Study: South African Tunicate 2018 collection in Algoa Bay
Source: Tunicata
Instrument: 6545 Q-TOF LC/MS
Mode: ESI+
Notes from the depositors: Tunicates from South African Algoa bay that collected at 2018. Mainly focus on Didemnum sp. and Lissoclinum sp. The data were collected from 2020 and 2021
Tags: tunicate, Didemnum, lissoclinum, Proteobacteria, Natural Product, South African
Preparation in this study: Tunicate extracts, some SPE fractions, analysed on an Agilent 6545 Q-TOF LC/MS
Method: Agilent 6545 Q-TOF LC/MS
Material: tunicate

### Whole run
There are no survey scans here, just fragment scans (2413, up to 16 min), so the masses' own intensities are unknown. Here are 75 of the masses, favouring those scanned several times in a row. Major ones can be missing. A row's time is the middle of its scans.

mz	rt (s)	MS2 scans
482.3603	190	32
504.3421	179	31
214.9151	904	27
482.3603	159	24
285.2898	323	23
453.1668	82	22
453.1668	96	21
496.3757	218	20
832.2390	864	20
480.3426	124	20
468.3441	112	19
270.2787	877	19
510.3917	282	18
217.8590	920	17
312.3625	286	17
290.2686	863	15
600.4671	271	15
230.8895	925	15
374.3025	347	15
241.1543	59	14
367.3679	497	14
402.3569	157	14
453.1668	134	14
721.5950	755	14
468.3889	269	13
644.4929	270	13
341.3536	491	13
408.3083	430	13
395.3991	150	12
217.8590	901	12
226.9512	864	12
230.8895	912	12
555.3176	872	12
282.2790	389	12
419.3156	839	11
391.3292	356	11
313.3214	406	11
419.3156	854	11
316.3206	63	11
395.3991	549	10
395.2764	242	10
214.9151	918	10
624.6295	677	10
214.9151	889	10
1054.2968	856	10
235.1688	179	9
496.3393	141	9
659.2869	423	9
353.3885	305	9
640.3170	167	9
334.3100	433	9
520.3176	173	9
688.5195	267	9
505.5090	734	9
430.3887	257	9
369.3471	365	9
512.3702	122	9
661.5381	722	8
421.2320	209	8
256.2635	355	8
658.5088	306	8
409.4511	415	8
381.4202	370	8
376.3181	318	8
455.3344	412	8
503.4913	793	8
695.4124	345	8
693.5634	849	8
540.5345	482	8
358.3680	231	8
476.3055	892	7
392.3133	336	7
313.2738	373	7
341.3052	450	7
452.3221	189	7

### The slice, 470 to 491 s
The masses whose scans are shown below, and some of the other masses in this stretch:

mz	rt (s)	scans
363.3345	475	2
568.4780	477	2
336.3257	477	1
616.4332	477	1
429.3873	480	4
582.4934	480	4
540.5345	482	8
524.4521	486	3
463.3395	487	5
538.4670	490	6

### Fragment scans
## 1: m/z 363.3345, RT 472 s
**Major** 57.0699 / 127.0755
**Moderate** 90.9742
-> Ion C21H44N2NaO+, likely [M+Na]+ of C21H44N2O; structure open. Another ion of the same compound would help confirm this. (p = 0.80).
Peaks: 57.0699 C4H9+

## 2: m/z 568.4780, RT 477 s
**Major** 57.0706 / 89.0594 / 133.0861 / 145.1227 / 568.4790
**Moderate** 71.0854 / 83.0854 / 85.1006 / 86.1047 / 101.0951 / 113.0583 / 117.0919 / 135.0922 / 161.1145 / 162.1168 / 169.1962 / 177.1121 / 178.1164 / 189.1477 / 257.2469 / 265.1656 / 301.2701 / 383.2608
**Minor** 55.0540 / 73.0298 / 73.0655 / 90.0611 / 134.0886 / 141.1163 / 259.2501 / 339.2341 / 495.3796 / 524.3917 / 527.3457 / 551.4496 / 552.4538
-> Tentatively CCCCCCCCCCCCOCCOCCOCCOCCOCCOCCOCCOCCCC or a related isomer (C30H62O8, [M+NH4]+). (p = 0.56). Likely class: Organooxygen compounds.
Peaks: 55.0540 C4H7+; 57.0706 C4H9+; 71.0854 C5H11+; 73.0655 C4H9O+; 83.0854 C6H11+; 85.1006 C6H13+; 101.0951 C6H13O+; 145.1227 C8H17O2+; 189.1477 C10H21O3+; 257.2469 C16H33O2+; 265.1656 C12H25O6+; 551.4496 C30H63O8+ (NH3 lost); 568.4790 C30H66NO8+ (precursor)

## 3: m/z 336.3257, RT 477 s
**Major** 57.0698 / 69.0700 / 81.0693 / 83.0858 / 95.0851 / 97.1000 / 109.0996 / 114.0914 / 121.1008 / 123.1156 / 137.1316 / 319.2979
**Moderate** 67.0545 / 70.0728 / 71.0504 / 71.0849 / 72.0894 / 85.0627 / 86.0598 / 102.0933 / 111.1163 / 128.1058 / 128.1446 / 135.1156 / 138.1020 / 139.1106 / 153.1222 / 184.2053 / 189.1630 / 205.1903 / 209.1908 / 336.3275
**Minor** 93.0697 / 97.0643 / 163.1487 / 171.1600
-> Composition C22H42NO+; not identified further. (p = 0.97).
Peaks: 57.0698 C4H9+; 67.0545 C5H7+; 69.0700 C5H9+; 71.0849 C5H11+; 81.0693 C6H9+; 83.0858 C6H11+; 86.0598 C4H8NO+; 93.0697 C7H9+; 95.0851 C7H11+; 97.0643 C6H9O+; 111.1163 C8H15+; 114.0914 C6H12NO+; 121.1008 C9H13+; 137.1316 C10H17+; 139.1106 C9H15O+; 163.1487 C12H19+; 184.2053 C12H26N+; 209.1908 C14H25O+; 319.2979 C22H39O+ (NH3 lost); 336.3275 C22H42NO+ (precursor)

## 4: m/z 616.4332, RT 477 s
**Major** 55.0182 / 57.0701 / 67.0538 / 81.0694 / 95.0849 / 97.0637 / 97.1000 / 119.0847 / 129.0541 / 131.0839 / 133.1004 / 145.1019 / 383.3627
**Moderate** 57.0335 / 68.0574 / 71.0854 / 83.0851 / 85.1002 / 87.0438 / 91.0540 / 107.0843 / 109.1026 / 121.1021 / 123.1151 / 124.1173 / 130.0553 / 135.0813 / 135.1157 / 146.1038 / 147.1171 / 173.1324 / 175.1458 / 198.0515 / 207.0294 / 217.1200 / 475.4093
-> Composition C33H63NO7P+; not identified further. (p = 0.95). Likely class: Glycerophospholipids. This scan alone may not settle the call.
Peaks: 55.0182 C3H3O+; 57.0335 C3H5O+; 57.0701 C4H9+; 67.0538 C5H7+; 71.0854 C5H11+; 81.0694 C6H9+; 83.0851 C6H11+; 85.1002 C6H13+; 87.0438 C4H7O2+; 91.0540 C7H7+; 95.0849 C7H11+; 97.0637 C6H9O+; 119.0847 C9H11+; 129.0541 C6H9O3+; 133.1004 C10H13+; 135.0813 C9H11O+; 135.1157 C10H15+; 145.1019 C11H13+; 147.1171 C11H15+; 173.1324 C13H17+; 198.0515 C5H13NO5P+

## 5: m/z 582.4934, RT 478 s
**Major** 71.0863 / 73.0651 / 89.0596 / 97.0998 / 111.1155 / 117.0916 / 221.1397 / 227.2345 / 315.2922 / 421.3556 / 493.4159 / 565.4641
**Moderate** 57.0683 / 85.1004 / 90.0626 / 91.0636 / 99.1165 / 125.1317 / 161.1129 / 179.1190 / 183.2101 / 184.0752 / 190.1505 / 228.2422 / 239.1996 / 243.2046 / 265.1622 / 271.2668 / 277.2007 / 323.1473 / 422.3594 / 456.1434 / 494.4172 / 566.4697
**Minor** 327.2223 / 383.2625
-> Tentative composition C31H68NO8+. (p = 0.58).
Peaks: 71.0863 C5H11+; 73.0651 C4H9O+; 85.1004 C6H13+; 99.1165 C7H15+; 117.0916 C6H13O2+; 125.1317 C9H17+; 183.2101 C13H27+; 239.1996 C15H27O2+; 277.2007 C14H29O5+; 315.2922 C22H37N+•; 383.2625 C18H39O8+; 565.4641 C31H65O8+ (NH3 lost)

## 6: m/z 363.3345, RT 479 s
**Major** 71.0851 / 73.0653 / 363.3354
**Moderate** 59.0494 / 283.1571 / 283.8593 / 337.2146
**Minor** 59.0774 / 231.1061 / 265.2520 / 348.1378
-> Tentatively 1-dodecyl-3-octylurea, CCCCCCCCCCCCNC(=O)NCCCCCCCC or a related isomer (C21H44N2O, [M+Na]+). (p = 0.50). Likely class: Organic carbonic acids and derivatives. Another ion of the same compound would help confirm this.
Peaks: 59.0494 C3H7O+; 71.0851 C5H11+; 73.0653 C4H9O+; 265.2520 C18H33O+; 363.3354 C21H44N2NaO+ (precursor)

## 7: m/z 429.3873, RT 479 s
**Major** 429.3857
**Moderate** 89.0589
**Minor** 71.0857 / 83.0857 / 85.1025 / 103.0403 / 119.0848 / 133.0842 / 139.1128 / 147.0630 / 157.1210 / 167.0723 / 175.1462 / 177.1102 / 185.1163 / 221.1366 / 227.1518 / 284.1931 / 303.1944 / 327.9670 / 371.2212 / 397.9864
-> By mass alone: 119.0848 C9H11+, 89.0589 C4H9O2+, 83.0857 C6H11+, 71.0857 C5H11+.

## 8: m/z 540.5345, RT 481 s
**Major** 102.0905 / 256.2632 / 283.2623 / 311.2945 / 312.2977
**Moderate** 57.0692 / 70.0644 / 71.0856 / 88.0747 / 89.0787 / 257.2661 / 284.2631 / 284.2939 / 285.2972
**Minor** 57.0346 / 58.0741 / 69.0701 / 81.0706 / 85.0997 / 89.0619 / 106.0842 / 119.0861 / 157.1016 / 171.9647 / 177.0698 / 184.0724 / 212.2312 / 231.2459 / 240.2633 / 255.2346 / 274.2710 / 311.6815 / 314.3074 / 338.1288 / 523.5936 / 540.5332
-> Composition C34H70NO3+; not identified further. (p = 0.98).
Peaks: 57.0692 C4H9+; 69.0701 C5H9+; 70.0644 C4H8N+; 71.0856 C5H11+; 88.0747 C4H10NO+; 102.0905 C5H12NO+; 256.2632 C16H34NO+; 283.2623 C18H35O2+; 284.2939 C18H38NO+; 311.2945 C20H39O2+; 540.5332 C34H70NO3+ (precursor)

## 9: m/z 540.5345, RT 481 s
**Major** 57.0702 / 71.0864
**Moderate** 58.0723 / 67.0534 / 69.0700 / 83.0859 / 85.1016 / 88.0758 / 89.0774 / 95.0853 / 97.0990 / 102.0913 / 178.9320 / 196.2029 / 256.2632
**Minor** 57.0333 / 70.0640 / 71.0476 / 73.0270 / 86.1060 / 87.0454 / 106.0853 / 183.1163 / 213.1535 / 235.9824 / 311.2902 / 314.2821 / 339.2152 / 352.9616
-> Composition C34H70NO3+; not identified further. (p = 0.91).
Peaks: 57.0333 C3H5O+; 57.0702 C4H9+; 67.0534 C5H7+; 69.0700 C5H9+; 71.0864 C5H11+; 83.0859 C6H11+; 85.1016 C6H13+; 95.0853 C7H11+; 256.2632 C16H34NO+

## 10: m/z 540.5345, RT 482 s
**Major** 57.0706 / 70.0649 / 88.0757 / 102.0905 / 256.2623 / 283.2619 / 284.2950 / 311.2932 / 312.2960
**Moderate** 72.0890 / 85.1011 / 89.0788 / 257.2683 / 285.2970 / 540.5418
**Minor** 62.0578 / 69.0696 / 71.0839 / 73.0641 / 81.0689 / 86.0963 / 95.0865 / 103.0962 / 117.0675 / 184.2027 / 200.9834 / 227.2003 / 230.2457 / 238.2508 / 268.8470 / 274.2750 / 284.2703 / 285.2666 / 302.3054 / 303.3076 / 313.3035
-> Composition C34H70NO3+; not identified further. (p = 0.95). Likely class: Fatty Acyls.
Peaks: 57.0706 C4H9+; 69.0696 C5H9+; 70.0649 C4H8N+; 73.0641 C4H9O+; 81.0689 C6H9+; 85.1011 C6H13+; 86.0963 C5H12N+; 88.0757 C4H10NO+; 102.0905 C5H12NO+; 227.2003 C14H27O2+; 256.2623 C16H34NO+; 274.2750 C16H36NO2+; 283.2619 C18H35O2+; 284.2950 C18H38NO+; 302.3054 C18H40NO2+; 311.2932 C20H39O2+

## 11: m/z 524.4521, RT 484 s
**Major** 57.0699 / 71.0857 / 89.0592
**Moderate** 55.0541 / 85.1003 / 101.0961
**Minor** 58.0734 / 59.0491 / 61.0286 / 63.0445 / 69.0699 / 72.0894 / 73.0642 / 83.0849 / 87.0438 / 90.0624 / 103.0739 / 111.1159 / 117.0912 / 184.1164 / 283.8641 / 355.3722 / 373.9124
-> Tentatively CCCCCCCCCCCCOCCOCCOCCOCCOCCOCCOCCCC or a related isomer (C28H58O7, [M+NH4]+). (p = 0.51).
Peaks: 55.0541 C4H7+; 57.0699 C4H9+; 59.0491 C3H7O+; 71.0857 C5H11+; 73.0642 C4H9O+; 83.0849 C6H11+; 85.1003 C6H13+; 87.0438 C4H7O2+; 101.0961 C6H13O+; 111.1159 C8H15+; 117.0912 C6H13O2+

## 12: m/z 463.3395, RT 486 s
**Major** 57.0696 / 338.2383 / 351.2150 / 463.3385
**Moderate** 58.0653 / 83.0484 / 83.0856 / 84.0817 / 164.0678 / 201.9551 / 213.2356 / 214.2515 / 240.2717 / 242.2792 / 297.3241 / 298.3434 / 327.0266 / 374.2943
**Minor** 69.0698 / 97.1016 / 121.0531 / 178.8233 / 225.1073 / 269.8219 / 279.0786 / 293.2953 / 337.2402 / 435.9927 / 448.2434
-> By mass alone: 97.1016 C7H13+, 83.0856 C6H11+, 58.0653 C3H8N+, 57.0696 C4H9+.

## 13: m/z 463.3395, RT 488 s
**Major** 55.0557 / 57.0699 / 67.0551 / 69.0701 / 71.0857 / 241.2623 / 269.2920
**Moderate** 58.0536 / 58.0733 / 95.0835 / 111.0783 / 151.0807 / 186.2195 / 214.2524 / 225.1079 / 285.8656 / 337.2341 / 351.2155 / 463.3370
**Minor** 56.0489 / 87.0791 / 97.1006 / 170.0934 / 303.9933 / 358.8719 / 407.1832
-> By mass alone: 97.1006 C7H13+, 71.0857 C5H11+, 69.0701 C5H9+, 57.0699 C4H9+, 56.0489 C3H6N+.

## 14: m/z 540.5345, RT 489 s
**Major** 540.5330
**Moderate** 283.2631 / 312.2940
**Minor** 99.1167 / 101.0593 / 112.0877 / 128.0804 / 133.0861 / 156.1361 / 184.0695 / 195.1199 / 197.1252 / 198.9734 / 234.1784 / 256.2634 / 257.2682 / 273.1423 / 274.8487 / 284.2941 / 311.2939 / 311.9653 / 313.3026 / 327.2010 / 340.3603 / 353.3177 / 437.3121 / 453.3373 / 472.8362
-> By mass alone: 133.0861 C6H13O3+, 99.1167 C7H15+.

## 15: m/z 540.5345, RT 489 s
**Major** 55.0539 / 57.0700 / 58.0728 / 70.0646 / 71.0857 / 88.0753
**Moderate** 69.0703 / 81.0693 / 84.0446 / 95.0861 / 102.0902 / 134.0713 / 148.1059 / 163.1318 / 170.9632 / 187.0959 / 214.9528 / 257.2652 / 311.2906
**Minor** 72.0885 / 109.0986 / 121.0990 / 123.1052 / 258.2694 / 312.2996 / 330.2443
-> Tentative composition C34H70NO3+. (p = 0.83).
Peaks: 55.0539 C4H7+; 57.0700 C4H9+; 69.0703 C5H9+; 71.0857 C5H11+; 81.0693 C6H9+; 95.0861 C7H11+; 163.1318 C8H19O3+

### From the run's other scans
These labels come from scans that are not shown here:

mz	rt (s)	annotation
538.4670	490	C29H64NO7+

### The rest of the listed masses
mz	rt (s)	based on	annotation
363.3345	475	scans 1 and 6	tentatively 1-dodecyl-3-octylurea or an isomer, C21H44N2O [M+Na]+, usually a lab contaminant
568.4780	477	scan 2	tentatively CCCCCCCCCCCCOCCOCCOCCOCCOCCOCCOCCOCCCC or an isomer, C30H62O8 [M+NH4]+, usually a lab contaminant
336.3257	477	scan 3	C22H42NO+
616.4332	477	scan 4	probably C33H63NO7P+
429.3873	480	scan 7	unknown
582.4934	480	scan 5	tentatively C31H68NO8+
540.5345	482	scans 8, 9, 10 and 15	C34H70NO3+
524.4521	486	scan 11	tentatively CCCCCCCCCCCCOCCOCCOCCOCCOCCOCCOCCCC or an isomer, C28H58O7 [M+NH4]+, usually a lab contaminant
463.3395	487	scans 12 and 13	unknown